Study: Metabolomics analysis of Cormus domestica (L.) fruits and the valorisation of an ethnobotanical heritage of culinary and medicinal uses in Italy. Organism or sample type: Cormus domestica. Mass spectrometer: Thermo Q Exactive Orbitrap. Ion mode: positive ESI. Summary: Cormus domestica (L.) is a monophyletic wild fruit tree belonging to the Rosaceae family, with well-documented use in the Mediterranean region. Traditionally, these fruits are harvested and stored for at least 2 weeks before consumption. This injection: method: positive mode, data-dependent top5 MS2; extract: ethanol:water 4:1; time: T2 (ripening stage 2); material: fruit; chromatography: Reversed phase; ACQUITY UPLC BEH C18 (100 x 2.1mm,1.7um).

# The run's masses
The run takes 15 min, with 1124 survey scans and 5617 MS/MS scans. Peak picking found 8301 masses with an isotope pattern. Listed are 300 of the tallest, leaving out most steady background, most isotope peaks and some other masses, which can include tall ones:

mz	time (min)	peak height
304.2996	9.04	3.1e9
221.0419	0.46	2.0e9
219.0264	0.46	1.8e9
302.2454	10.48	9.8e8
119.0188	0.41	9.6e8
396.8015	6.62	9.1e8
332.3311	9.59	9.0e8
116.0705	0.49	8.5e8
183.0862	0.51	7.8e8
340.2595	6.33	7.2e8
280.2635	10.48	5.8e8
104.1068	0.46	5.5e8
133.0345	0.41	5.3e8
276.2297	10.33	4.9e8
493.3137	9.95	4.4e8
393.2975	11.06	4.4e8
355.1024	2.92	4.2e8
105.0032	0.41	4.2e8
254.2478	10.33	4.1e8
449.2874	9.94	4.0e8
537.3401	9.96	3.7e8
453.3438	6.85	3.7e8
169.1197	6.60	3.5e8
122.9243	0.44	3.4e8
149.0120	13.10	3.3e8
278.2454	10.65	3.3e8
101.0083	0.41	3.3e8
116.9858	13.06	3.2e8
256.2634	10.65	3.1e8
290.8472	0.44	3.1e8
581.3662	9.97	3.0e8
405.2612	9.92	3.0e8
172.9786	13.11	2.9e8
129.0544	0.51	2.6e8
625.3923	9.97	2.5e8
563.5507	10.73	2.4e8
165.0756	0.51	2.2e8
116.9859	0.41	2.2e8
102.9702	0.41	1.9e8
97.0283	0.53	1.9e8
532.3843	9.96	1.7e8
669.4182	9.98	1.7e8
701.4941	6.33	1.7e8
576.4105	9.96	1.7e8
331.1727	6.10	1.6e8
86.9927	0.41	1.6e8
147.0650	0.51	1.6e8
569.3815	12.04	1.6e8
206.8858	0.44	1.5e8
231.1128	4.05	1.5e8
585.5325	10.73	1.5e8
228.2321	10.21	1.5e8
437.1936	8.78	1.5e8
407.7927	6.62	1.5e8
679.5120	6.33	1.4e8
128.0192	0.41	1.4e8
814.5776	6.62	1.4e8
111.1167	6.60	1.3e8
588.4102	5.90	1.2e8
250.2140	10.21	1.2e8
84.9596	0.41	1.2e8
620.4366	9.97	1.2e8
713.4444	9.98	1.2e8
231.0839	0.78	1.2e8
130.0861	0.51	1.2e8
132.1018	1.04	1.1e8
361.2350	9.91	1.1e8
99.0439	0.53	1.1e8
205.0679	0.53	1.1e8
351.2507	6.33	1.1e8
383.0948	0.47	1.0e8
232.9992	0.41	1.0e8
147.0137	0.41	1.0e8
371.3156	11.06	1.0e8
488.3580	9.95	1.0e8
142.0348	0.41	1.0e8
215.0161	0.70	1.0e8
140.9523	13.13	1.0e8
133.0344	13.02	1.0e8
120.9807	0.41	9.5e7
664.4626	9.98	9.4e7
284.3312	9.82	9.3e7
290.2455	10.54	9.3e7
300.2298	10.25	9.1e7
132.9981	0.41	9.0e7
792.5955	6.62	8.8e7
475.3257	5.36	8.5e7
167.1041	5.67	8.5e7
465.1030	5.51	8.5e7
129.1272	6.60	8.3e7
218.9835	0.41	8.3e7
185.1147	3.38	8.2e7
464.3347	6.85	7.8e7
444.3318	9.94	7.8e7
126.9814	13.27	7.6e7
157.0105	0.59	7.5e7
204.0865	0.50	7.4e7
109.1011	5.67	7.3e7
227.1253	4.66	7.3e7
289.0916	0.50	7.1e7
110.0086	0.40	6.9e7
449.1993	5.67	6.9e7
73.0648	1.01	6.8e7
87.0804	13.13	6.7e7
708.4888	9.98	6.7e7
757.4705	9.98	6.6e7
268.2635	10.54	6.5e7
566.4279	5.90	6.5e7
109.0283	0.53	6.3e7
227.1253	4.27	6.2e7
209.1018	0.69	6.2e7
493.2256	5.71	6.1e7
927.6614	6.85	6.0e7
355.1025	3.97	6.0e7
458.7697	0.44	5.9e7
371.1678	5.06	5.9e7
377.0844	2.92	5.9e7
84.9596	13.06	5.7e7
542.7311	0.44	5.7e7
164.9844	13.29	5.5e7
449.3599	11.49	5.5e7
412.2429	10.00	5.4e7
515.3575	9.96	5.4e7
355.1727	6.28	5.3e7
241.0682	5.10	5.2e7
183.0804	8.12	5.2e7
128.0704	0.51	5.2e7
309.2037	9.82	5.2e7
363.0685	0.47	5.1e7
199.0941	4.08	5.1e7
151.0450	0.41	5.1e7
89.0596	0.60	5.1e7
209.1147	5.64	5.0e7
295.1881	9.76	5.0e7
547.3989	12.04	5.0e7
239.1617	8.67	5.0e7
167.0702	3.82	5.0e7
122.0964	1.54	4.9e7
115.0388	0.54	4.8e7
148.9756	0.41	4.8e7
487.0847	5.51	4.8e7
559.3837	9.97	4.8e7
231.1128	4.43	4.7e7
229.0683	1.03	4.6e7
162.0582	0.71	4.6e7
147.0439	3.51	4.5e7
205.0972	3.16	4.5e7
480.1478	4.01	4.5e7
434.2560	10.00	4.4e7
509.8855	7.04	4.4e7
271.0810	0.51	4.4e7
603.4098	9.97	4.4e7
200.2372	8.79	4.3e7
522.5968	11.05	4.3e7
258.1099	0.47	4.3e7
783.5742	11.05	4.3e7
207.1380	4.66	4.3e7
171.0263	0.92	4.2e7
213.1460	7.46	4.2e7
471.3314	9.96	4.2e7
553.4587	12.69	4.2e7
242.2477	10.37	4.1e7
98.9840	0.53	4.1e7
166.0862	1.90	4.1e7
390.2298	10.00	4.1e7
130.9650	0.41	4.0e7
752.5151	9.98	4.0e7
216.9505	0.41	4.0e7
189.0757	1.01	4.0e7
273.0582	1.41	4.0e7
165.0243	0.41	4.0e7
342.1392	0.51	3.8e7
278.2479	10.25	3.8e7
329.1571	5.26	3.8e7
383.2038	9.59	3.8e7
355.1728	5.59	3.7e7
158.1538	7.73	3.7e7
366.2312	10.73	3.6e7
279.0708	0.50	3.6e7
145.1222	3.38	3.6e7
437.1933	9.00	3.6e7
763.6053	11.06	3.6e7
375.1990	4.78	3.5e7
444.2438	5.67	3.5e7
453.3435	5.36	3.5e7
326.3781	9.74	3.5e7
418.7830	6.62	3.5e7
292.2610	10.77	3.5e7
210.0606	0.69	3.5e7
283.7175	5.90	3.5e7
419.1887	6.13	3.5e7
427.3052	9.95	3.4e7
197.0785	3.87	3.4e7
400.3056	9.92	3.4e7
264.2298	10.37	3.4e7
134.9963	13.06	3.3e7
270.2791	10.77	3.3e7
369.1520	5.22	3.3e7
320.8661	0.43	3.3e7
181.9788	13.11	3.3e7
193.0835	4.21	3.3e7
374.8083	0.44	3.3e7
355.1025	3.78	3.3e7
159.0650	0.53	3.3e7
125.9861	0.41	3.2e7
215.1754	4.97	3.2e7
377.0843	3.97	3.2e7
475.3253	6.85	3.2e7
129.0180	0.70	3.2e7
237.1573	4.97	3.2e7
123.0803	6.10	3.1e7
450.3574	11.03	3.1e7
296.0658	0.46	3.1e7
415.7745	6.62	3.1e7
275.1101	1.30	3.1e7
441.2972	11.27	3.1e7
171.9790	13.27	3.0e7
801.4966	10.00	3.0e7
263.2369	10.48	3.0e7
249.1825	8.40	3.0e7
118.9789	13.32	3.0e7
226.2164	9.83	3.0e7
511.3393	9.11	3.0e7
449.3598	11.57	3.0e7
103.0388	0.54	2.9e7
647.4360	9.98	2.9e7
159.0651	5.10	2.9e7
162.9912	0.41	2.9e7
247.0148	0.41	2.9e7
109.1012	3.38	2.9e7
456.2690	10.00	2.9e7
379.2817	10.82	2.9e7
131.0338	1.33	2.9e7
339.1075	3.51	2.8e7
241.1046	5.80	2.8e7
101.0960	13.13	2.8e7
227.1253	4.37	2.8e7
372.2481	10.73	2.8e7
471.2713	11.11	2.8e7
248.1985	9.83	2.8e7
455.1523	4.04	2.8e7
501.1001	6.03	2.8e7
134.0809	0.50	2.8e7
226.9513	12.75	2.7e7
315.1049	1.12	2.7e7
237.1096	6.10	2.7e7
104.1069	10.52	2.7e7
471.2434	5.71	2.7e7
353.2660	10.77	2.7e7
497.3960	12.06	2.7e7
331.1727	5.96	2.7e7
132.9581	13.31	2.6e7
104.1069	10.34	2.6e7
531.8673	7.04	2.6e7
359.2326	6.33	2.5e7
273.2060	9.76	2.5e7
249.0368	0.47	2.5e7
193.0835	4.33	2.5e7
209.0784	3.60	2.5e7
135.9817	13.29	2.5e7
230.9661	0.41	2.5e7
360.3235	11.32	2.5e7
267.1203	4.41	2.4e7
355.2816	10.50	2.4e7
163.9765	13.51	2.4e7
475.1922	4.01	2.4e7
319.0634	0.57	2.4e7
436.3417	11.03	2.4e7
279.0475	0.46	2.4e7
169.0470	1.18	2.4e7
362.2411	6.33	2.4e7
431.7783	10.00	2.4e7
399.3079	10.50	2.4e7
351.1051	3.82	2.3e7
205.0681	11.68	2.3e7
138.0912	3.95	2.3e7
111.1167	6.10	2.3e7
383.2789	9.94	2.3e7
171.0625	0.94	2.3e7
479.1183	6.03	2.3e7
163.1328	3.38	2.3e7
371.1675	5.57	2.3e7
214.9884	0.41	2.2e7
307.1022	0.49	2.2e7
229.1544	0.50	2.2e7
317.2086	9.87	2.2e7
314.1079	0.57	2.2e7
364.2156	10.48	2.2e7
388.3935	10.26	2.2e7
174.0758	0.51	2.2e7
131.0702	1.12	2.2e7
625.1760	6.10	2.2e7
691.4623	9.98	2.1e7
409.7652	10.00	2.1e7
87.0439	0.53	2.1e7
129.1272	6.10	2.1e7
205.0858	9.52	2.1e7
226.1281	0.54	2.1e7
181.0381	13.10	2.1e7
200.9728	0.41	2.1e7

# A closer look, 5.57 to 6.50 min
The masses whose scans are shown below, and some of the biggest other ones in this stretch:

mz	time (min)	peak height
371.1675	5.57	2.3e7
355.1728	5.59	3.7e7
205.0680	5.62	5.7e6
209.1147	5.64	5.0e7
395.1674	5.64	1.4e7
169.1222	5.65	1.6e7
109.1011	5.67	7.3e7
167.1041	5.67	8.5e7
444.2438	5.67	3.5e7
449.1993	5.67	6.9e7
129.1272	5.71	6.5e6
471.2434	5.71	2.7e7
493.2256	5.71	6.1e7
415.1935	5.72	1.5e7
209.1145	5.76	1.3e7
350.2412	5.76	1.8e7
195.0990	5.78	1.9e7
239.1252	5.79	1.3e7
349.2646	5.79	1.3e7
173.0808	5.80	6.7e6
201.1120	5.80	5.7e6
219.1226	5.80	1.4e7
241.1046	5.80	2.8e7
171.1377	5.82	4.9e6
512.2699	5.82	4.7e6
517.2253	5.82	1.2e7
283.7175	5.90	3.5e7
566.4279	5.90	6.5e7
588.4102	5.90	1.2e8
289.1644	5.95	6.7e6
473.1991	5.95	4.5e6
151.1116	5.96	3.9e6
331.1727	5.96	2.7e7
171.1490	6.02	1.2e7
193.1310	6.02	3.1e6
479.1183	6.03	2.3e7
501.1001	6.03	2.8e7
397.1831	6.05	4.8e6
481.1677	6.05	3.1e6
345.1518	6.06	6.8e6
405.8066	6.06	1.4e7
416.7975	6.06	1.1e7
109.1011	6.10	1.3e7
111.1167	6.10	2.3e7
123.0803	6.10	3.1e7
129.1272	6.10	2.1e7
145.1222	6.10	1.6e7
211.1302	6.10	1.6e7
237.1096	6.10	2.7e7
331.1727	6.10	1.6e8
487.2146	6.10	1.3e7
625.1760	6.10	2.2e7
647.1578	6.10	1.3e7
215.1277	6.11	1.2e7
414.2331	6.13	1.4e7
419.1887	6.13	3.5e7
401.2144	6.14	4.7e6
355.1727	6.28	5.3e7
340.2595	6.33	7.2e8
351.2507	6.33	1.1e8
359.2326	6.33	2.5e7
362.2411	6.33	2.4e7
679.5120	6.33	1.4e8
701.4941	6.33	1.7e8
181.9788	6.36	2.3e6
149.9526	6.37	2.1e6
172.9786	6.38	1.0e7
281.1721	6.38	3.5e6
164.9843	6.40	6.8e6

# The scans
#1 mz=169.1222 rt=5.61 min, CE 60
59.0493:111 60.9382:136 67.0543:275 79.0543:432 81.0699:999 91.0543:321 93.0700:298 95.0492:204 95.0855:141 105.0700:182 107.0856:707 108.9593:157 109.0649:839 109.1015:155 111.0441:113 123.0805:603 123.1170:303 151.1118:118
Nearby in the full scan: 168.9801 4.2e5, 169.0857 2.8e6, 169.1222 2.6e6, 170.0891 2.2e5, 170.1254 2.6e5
C10H17O2+; most likely C10H16O2 as [M+H]+. No structure assigned. Estimated probability 0.89. The spectrum may be mixed.
Peak formulas, by exact mass: 151.1118: C10H15O+ (H2O lost); 123.1170: C9H15+ (CH2O2 lost); 123.0805: C8H11O+ (C2H6O lost); 111.0441: C6H7O2+ (C4H10 lost); 109.1015: C8H13+ (C2H4O2 lost); 109.0649: C7H9O+ (C3H8O lost); 107.0856: C8H11+ (C2H6O2 lost); 105.0700: C8H9+; 95.0855: C7H11+ (C3H6O2 lost); 95.0492: C6H7O+ (C4H10O lost); 93.0700: C7H9+ (C3H8O2 lost); 91.0543: C7H7+; 81.0699: C6H9+ (C4H8O2 lost); 79.0543: C6H7+ (C4H10O2 lost); 67.0543: C5H7+; 59.0493: C3H7O+
Chance of each structure for C10H16O2 [M+H]+: diosphenol, CC1=C(O)C(=O)C(C(C)C)CC1 0.05; Geranic acid, CC(C)=CCCC(C)=CC(=O)O 0.05; Massoia lactone, CCCCCC1CC=CC(=O)O1 0.04; other 0.86

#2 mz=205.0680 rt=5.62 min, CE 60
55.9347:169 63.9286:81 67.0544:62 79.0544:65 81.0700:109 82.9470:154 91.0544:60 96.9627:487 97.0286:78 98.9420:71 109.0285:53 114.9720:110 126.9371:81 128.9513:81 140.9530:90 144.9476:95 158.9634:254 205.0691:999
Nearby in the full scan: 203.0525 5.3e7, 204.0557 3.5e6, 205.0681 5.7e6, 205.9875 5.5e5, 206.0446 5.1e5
Tentative composition C6H14NaO6+. Much of the strong signal is not assigned to this ion.

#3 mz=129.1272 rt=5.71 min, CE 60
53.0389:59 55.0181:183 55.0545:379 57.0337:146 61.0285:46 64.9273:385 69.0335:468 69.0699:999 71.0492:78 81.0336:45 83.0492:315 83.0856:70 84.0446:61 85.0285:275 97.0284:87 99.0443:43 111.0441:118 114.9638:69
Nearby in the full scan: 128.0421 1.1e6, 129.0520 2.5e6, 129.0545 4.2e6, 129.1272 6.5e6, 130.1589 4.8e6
C8H17O+; most likely C8H16O as [M+H]+. No structure assigned. The spectrum may be mixed.

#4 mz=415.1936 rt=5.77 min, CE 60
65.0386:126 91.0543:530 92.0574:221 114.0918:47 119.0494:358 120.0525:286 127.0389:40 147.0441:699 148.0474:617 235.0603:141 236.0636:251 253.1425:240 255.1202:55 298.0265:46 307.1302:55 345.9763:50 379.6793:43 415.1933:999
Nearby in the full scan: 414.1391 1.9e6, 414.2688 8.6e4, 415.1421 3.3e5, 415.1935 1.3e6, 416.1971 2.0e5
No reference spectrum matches. No formula scored well. Fragments with one fitting formula: 127.0389 C6H7O3+, 114.0918 C6H12NO+, 91.0543 C7H7+, 65.0386 C5H5+.

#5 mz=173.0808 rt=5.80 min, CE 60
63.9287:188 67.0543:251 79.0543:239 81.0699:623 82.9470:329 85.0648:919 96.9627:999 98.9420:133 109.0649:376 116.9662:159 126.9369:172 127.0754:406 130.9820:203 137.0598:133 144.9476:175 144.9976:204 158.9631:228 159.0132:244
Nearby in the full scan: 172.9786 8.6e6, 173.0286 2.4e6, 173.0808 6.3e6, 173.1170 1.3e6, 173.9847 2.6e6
Tentative composition C8H13O4+. Much of the strong signal is not assigned to this ion. The spectrum may be mixed.

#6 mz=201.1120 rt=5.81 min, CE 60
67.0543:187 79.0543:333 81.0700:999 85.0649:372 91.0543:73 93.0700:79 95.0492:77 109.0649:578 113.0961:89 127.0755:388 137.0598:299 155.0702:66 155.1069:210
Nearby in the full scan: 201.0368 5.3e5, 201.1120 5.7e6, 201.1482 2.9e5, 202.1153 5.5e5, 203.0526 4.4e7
Composition C10H17O4+; not identified further. Estimated probability 1.00.
Peak formulas, by exact mass: 155.1069: C9H15O2+ (CH2O2 lost); 155.0702: C8H11O3+ (C2H6O lost); 137.0598: C8H9O2+; 127.0755: C7H11O2+ (C3H6O2 lost); 113.0961: C7H13O+ (C3H4O3 lost); 109.0649: C7H9O+ (C3H8O3 lost); 95.0492: C6H7O+; 93.0700: C7H9+; 91.0543: C7H7+; 85.0649: C5H9O+; 81.0700: C6H9+; 79.0543: C6H7+; 67.0543: C5H7+

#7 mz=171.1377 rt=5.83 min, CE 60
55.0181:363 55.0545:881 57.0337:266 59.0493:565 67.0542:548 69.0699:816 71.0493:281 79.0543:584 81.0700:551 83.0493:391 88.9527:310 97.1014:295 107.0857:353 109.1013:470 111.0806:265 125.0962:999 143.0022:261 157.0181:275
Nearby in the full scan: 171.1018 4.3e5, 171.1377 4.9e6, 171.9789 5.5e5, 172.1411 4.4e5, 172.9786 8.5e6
C10H19O2+; most likely C10H18O2 as [M+H]+. No structure assigned. Estimated probability 0.97.
Peak formulas, by exact mass: 125.0962: C8H13O+ (C2H6O lost); 111.0806: C7H11O+ (C3H8O lost); 109.1013: C8H13+ (C2H6O2 lost); 107.0857: C8H11+; 97.1014: C7H13+ (C3H6O2 lost); 83.0493: C5H7O+ (C5H12O lost); 81.0700: C6H9+ (C4H10O2 lost); 79.0543: C6H7+; 71.0493: C4H7O+; 69.0699: C5H9+; 67.0542: C5H7+; 59.0493: C3H7O+; 57.0337: C3H5O+; 55.0545: C4H7+; 55.0181: C3H3O+

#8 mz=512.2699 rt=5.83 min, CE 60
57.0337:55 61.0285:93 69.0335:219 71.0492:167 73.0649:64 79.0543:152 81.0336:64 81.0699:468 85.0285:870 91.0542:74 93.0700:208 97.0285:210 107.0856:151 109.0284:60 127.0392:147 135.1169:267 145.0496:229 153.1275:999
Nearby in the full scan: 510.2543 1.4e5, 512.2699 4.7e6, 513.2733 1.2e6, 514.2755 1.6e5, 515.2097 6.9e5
C22H42NO12+; most likely C22H38O12 as [M+NH4]+. No structure assigned. Estimated probability 0.94.
Peak formulas, by exact mass: 153.1275: C10H17O+; 145.0496: C6H9O4+; 135.1169: C10H15+; 127.0392: C6H7O3+; 109.0284: C6H5O2+; 107.0856: C8H11+; 97.0285: C5H5O2+; 93.0700: C7H9+; 91.0542: C7H7+; 85.0285: C4H5O2+; 81.0699: C6H9+; 81.0336: C5H5O+; 79.0543: C6H7+; 73.0649: C4H9O+; 71.0492: C4H7O+; 69.0335: C4H5O+; 61.0285: C2H5O2+; 57.0337: C3H5O+

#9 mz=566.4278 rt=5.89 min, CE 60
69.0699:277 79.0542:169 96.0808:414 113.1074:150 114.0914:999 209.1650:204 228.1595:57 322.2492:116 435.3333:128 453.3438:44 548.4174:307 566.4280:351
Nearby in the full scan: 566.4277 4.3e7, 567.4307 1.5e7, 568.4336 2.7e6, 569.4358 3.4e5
[M+H]+ of C30H55N5O5; best candidate, uncertain: O=C1CCCCCNC(=O)CCCCCNC(=O)CCCCCNC(=O)CCCCCNC(=O)CCCCCN1. Estimated probability 0.56.
Peak formulas, by exact mass: 566.4280: C30H56N5O5+ (precursor); 548.4174: C30H54N5O4+ (H2O lost); 453.3438: C24H45N4O4+; 435.3333: C24H43N4O3+; 322.2492: C18H32N3O2+; 228.1595: C12H22NO3+; 209.1650: C12H21N2O+; 114.0914: C6H12NO+; 113.1074: C6H13N2+; 96.0808: C6H10N+; 79.0542: C6H7+; 69.0699: C5H9+
Chance of each structure for C30H55N5O5 [M+H]+: O=C1CCCCCNC(=O)CCCCCNC(=O)CCCCCNC(=O)CCCCCNC(=O)CCCCCN1 0.56; other 0.44

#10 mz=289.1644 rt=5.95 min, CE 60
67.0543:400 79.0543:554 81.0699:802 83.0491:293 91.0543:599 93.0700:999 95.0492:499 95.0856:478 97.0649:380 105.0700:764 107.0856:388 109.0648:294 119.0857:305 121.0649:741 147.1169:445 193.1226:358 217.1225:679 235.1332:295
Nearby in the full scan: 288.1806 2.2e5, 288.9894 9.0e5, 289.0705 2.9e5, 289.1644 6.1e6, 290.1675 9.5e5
C14H25O6+; most likely C14H24O6 as [M+H]+. No structure assigned. Estimated probability 0.94.
Peak formulas, by exact mass: 235.1332: C14H19O3+ (3 H2O lost); 217.1225: C14H17O2+; 193.1226: C12H17O2+; 147.1169: C11H15+; 121.0649: C8H9O+; 119.0857: C9H11+; 109.0648: C7H9O+; 107.0856: C8H11+; 105.0700: C8H9+; 97.0649: C6H9O+; 95.0856: C7H11+; 95.0492: C6H7O+; 93.0700: C7H9+; 91.0543: C7H7+; 83.0491: C5H7O+; 81.0699: C6H9+; 79.0543: C6H7+; 67.0543: C5H7+
Chance of each structure for C14H24O6 [M+H]+: 3,10-dihydroxy-4,9-dimethyldodec-6-enedioic acid, CC(CC=CCC(C)C(O)CC(=O)O)C(O)CC(=O)O 0.30; other 0.70

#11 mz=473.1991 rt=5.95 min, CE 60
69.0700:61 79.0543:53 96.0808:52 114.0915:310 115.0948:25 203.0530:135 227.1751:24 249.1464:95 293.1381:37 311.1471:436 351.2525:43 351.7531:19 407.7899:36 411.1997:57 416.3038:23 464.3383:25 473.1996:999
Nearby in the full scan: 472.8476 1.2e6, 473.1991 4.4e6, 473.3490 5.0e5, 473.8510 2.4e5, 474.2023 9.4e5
C20H34NaO11+; most likely C20H34O11 as [M+Na]+. No structure assigned. Estimated probability 0.99.
Peak formulas, by exact mass: 473.1996: C20H34NaO11+ (precursor); 411.1997: C19H32NaO8+ (CH2O3 lost); 311.1471: C14H24NaO6+; 249.1464: C13H22NaO3+; 203.0530: C6H12NaO6+; 79.0543: C6H7+; 69.0700: C5H9+
Chance of each structure for C20H34O11 [M+Na]+: CC(CC=CCC(C)C(CC(=O)O)OC1OC(CO)C(O)C(O)C1O)C(O)CC(=O)O 0.11; other 0.89

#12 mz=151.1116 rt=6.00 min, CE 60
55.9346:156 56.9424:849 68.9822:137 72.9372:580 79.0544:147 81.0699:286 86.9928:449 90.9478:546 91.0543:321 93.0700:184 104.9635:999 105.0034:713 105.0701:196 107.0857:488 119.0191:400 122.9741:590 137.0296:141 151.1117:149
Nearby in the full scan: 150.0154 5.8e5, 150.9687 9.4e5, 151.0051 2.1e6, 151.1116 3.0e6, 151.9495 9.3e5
Composition C10H15O+; not identified further. Much of the strong signal is not assigned to this ion. The spectrum may be mixed.

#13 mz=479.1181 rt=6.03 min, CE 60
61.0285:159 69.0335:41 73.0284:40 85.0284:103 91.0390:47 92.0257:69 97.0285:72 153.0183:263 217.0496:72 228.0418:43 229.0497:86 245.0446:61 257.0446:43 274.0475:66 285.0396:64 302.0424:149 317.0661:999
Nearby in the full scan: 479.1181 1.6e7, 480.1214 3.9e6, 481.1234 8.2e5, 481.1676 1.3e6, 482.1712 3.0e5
Level 2: Isorhamnetin-3-O-glucoside | C22H22O12 | [M+H]+ | COc1cc(-c2oc3cc(O)cc(O)c3c(=O)c2OC2OC(CO)C(O)C(O)C2O)ccc1O Stereochemistry is not determined. Compound class: Flavonoids.
Peak formulas, by exact mass: 317.0661: C16H13O7+; 302.0424: C15H10O7+•; 285.0396: C15H9O6+; 257.0446: C14H9O5+; 245.0446: C13H9O5+; 229.0497: C13H9O4+; 217.0496: C12H9O4+; 153.0183: C7H5O4+; 97.0285: C5H5O2+; 91.0390: C3H7O3+; 85.0284: C4H5O2+; 73.0284: C3H5O2+; 69.0335: C4H5O+; 61.0285: C2H5O2+

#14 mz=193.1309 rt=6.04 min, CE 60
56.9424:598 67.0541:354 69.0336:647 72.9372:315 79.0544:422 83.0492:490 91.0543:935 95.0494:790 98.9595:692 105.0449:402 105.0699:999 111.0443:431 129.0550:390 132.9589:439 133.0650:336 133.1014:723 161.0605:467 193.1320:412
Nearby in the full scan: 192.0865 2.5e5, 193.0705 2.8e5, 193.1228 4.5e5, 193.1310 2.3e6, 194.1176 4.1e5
Composition C9H18N2NaO+; not identified further. This ion alone may not settle the call.

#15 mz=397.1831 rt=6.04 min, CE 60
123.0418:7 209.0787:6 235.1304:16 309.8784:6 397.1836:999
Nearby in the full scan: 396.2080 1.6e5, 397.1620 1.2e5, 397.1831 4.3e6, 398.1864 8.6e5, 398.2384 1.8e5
Composition C18H30NaO8+; not identified further. Estimated probability 0.93.
Peak formulas, by exact mass: 397.1836: C18H30NaO8+ (precursor); 235.1304: C12H20NaO3+; 209.0787: C9H14NaO4+; 123.0418: C5H8NaO2+

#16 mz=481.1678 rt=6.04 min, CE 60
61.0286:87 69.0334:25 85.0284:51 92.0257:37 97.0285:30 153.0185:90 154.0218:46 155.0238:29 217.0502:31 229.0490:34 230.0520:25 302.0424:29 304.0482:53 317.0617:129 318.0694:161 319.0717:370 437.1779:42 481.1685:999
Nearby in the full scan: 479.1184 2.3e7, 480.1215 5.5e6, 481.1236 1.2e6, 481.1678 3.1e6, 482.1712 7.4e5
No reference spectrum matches. No formula scored well. Neutral losses: CO2 to 437.1779. Fragments with one fitting formula: 97.0285 C5H5O2+, 85.0284 C4H5O2+, 69.0334 C4H5O+, 61.0286 C2H5O2+.

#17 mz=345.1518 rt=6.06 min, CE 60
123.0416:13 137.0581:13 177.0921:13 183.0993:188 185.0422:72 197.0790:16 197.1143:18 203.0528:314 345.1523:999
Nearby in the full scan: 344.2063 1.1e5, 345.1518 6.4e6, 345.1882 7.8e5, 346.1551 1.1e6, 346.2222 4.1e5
C14H26NaO8+; most likely C14H26O8 as [M+Na]+. No structure assigned. Estimated probability 0.97.
Peak formulas, by exact mass: 345.1523: C14H26NaO8+ (precursor); 203.0528: C6H12NaO6+; 197.1143: C9H18NaO3+; 197.0790: C8H14NaO4+; 185.0422: C6H10NaO5+; 183.0993: C8H16NaO3+; 177.0921: C11H13O2+; 137.0581: C6H10NaO2+; 123.0416: C5H8NaO2+
Chance of each structure for C14H26O8 [M+Na]+: CCCCCC(CC(=O)O)OC1OC(CO)C(O)C(O)C1O 0.14; other 0.86

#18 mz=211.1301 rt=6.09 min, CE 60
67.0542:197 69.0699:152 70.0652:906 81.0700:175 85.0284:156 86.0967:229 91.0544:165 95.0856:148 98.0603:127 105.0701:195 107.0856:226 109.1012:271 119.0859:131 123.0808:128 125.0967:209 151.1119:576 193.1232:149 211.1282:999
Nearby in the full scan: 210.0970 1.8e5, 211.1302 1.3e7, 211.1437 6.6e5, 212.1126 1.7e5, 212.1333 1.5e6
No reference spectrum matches. No formula scored well. Fragments with one fitting formula: 69.0699 C5H9+.

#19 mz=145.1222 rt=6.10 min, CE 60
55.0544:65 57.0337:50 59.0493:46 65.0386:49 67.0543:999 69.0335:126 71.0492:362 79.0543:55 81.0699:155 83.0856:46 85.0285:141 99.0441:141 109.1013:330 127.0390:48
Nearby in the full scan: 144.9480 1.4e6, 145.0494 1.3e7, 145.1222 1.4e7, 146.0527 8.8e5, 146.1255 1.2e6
C8H17O2+; most likely C8H16O2 as [M+H]+. No structure assigned. Estimated probability 0.90. The spectrum may be mixed.
Peak formulas, by exact mass: 109.1013: C8H13+ (2 H2O lost); 83.0856: C6H11+ (C2H6O2 lost); 81.0699: C6H9+; 79.0543: C6H7+; 71.0492: C4H7O+ (C4H10O lost); 69.0335: C4H5O+; 67.0543: C5H7+; 65.0386: C5H5+; 59.0493: C3H7O+ (C5H10O lost); 57.0337: C3H5O+ (C5H12O lost); 55.0544: C4H7+ (C4H10O2 lost)

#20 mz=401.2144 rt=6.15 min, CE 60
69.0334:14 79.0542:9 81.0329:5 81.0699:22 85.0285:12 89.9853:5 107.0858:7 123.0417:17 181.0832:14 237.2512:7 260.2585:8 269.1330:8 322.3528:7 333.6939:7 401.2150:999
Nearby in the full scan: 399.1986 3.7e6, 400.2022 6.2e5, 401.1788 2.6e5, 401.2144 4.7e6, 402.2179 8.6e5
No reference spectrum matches. Ranked ion formulas (unconfirmed): C18H34NaO8+ 0.58. If right, neutral C18H34O8, [M+Na]+. Under C18H34NaO8+: fragments: 181.0832 C8H14NaO3+, 123.0417 C5H8NaO2+, 107.0858 C8H11+, 85.0285 C4H5O2+, 81.0699 C6H9+, 81.0329 C5H5O+, 79.0542 C6H7+, 69.0334 C4H5O+.

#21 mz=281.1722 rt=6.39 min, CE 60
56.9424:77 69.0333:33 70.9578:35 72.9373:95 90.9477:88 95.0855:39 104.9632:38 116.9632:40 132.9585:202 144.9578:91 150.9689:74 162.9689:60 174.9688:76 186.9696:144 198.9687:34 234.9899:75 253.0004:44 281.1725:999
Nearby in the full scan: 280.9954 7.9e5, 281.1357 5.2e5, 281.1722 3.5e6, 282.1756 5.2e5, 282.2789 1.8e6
C14H26NaO4+; most likely C14H26O4 as [M+Na]+. No structure assigned.

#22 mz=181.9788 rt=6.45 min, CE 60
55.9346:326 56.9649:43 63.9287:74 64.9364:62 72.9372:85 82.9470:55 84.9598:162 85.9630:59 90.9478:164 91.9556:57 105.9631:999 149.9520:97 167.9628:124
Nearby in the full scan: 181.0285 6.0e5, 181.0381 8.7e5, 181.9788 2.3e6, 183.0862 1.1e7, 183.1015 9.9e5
Likely inorganic or metal-containing ion. Estimated probability 0.80.

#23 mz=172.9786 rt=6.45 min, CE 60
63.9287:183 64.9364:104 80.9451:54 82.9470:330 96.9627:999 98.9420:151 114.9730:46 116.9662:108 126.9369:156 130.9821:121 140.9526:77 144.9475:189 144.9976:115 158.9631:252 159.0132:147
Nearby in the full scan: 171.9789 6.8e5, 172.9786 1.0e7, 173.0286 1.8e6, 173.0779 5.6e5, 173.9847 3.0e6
Likely inorganic or metal-containing ion. Estimated probability 0.80.

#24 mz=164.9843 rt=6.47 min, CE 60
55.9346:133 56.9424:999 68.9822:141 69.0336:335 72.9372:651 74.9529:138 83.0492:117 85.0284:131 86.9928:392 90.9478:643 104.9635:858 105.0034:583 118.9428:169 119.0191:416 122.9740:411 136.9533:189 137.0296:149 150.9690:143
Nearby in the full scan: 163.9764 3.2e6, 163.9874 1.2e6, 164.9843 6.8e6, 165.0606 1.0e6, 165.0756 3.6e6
Likely inorganic or metal-containing ion. Estimated probability 0.80.

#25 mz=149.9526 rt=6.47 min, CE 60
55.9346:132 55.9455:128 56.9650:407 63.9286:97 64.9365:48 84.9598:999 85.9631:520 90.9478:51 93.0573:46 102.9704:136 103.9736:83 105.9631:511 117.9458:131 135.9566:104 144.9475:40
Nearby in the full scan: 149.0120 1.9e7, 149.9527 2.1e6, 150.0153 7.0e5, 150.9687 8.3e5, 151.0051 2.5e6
Likely inorganic or metal-containing ion. Estimated probability 0.80.

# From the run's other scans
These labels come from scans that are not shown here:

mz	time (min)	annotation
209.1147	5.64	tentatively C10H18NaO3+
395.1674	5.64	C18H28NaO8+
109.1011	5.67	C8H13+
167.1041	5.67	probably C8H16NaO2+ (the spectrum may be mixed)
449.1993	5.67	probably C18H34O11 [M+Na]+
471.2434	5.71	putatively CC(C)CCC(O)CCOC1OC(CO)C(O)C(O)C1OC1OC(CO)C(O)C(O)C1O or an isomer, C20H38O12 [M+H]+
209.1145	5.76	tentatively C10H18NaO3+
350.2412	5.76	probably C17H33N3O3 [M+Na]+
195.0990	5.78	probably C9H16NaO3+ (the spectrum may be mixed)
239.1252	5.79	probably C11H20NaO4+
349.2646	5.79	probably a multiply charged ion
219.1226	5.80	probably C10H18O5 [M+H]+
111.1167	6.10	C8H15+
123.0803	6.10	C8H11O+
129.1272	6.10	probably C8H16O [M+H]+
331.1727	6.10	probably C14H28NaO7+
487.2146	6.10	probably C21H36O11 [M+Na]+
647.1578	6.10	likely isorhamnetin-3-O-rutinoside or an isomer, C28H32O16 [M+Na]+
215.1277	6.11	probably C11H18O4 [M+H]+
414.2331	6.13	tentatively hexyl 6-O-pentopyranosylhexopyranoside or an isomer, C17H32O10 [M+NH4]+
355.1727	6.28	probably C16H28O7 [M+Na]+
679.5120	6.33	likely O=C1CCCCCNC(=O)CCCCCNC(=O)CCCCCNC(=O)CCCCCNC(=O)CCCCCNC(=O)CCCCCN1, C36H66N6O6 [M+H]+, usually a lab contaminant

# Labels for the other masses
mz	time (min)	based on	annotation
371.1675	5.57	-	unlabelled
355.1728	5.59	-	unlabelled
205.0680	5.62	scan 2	tentatively C6H14NaO6+ (the spectrum may be mixed)
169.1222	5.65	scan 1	probably C10H16O2 [M+H]+ (the spectrum may be mixed)
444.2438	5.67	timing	probably [M+NH4]+ of the molecule that gives 449.1993 (C18H34O11)
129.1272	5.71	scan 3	probably C8H16O [M+H]+ (the spectrum may be mixed)
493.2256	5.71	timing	probably [M+Na]+ of the molecule that gives 471.2434 (C20H38O12)
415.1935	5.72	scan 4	unlabelled
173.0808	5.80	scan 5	tentatively C8H13O4+ (the spectrum may be mixed)
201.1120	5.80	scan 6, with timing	probably [M+H-H2O]+ of the molecule that gives 219.1226 (C10H18O5)
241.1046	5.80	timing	probably [M+Na]+ of the molecule that gives 219.1226 (C10H18O5)
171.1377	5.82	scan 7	probably C10H18O2 [M+H]+
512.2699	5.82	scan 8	probably C22H38O12 [M+NH4]+
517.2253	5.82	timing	probably [M+Na]+ of the molecule that gives 512.2699 (C22H38O12)
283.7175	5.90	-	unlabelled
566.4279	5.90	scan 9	tentatively O=C1CCCCCNC(=O)CCCCCNC(=O)CCCCCNC(=O)CCCCCNC(=O)CCCCCN1, C30H55N5O5 [M+H]+, usually a lab contaminant
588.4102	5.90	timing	probably [M+Na]+ of the molecule that gives 566.4279 (C30H55N5O5), usually a lab contaminant
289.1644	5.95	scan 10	probably C14H24O6 [M+H]+
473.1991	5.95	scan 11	probably C20H34O11 [M+Na]+
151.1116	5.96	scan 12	probably C10H15O+ (the spectrum may be mixed)
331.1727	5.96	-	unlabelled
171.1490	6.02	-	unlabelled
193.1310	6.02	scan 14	probably C9H18N2NaO+
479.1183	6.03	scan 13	putatively Isorhamnetin-3-O-glucoside or an isomer, C22H22O12 [M+H]+
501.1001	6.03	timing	probably [M+Na]+ of the molecule that gives 479.1183 (putatively Isorhamnetin-3-O-glucoside or an isomer)
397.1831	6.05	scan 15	C18H30NaO8+
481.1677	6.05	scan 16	unlabelled
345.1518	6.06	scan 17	probably C14H26O8 [M+Na]+
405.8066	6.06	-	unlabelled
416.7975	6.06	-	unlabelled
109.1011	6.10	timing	probably [M+H-2H2O]+ of the molecule that gives 145.1222 (C8H16O2)
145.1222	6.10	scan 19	probably C8H16O2 [M+H]+ (the spectrum may be mixed)
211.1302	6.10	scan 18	unlabelled
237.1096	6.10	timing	probably [M+Na]+ of the molecule that gives 215.1277 (C11H18O4)
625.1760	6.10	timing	probably [M+H]+ of the molecule that gives 647.1578 (likely isorhamnetin-3-O-rutinoside or an isomer)
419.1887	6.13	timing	probably [M+Na]+ of the molecule that gives 414.2331 (tentatively hexyl 6-O-pentopyranosylhexopyranoside or an isomer)
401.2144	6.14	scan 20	unlabelled
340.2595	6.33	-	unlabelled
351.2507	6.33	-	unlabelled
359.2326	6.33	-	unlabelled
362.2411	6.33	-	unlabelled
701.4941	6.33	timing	probably [M+Na]+ of the molecule that gives 679.5120 (C36H66N6O6), usually a lab contaminant
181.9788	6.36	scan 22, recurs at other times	probably an inorganic or metal-containing ion (perhaps background, or a peak's tail)
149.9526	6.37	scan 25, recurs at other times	probably an inorganic or metal-containing ion (perhaps background, or a peak's tail)
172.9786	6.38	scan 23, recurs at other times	probably an inorganic or metal-containing ion (perhaps background, or a peak's tail)
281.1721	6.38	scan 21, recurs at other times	probably C14H26O4 [M+Na]+ (perhaps background, or a peak's tail)
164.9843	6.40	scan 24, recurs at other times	probably an inorganic or metal-containing ion (perhaps background, or a peak's tail)

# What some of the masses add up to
- At 5.67 min, 2 masses probably come from one molecule, C18H34O11: 449.1993 [M+Na]+ and 444.2438 [M+NH4]+.
- At 5.71 min, 2 masses probably come from one molecule, putatively CC(C)CCC(O)CCOC1OC(CO)C(O)C(O)C1OC1OC(CO)C(O)C(O)C1O or an isomer (C20H38O12): 471.2434 [M+H]+ and 493.2256 [M+Na]+.
- At 5.80 min, 3 masses probably come from one molecule, C10H18O5: 219.1226 [M+H]+, 241.1046 [M+Na]+ and 201.1120 [M+H-H2O]+.
- At 5.82 min, 2 masses probably come from one molecule, C22H38O12: 512.2699 [M+NH4]+ and 517.2253 [M+Na]+.
- At 5.90 min, 2 masses probably come from one molecule, tentatively O=C1CCCCCNC(=O)CCCCCNC(=O)CCCCCNC(=O)CCCCCNC(=O)CCCCCN1 (C30H55N5O5), usually a lab contaminant: 566.4279 [M+H]+ and 588.4102 [M+Na]+.
- At 6.03 min, 2 masses probably come from one molecule, putatively Isorhamnetin-3-O-glucoside or an isomer (C22H22O12): 479.1183 [M+H]+ and 501.1001 [M+Na]+.
- At 6.10 min, 2 masses probably come from one molecule, likely isorhamnetin-3-O-rutinoside or an isomer (C28H32O16): 647.1578 [M+Na]+ and 625.1760 [M+H]+.
- At 6.10 min, 2 masses probably come from one molecule, C8H16O2: 145.1222 [M+H]+ and 109.1011 [M+H-2H2O]+.
- At 6.11 min, 2 masses probably come from one molecule, C11H18O4: 215.1277 [M+H]+ and 237.1096 [M+Na]+.
- At 6.13 min, 2 masses probably come from one molecule, tentatively hexyl 6-O-pentopyranosylhexopyranoside or an isomer (C17H32O10): 414.2331 [M+NH4]+ and 419.1887 [M+Na]+.
- At 6.33 min, 2 masses probably come from one molecule, likely O=C1CCCCCNC(=O)CCCCCNC(=O)CCCCCNC(=O)CCCCCNC(=O)CCCCCNC(=O)CCCCCN1 (C36H66N6O6), usually a lab contaminant: 679.5120 [M+H]+ and 701.4941 [M+Na]+.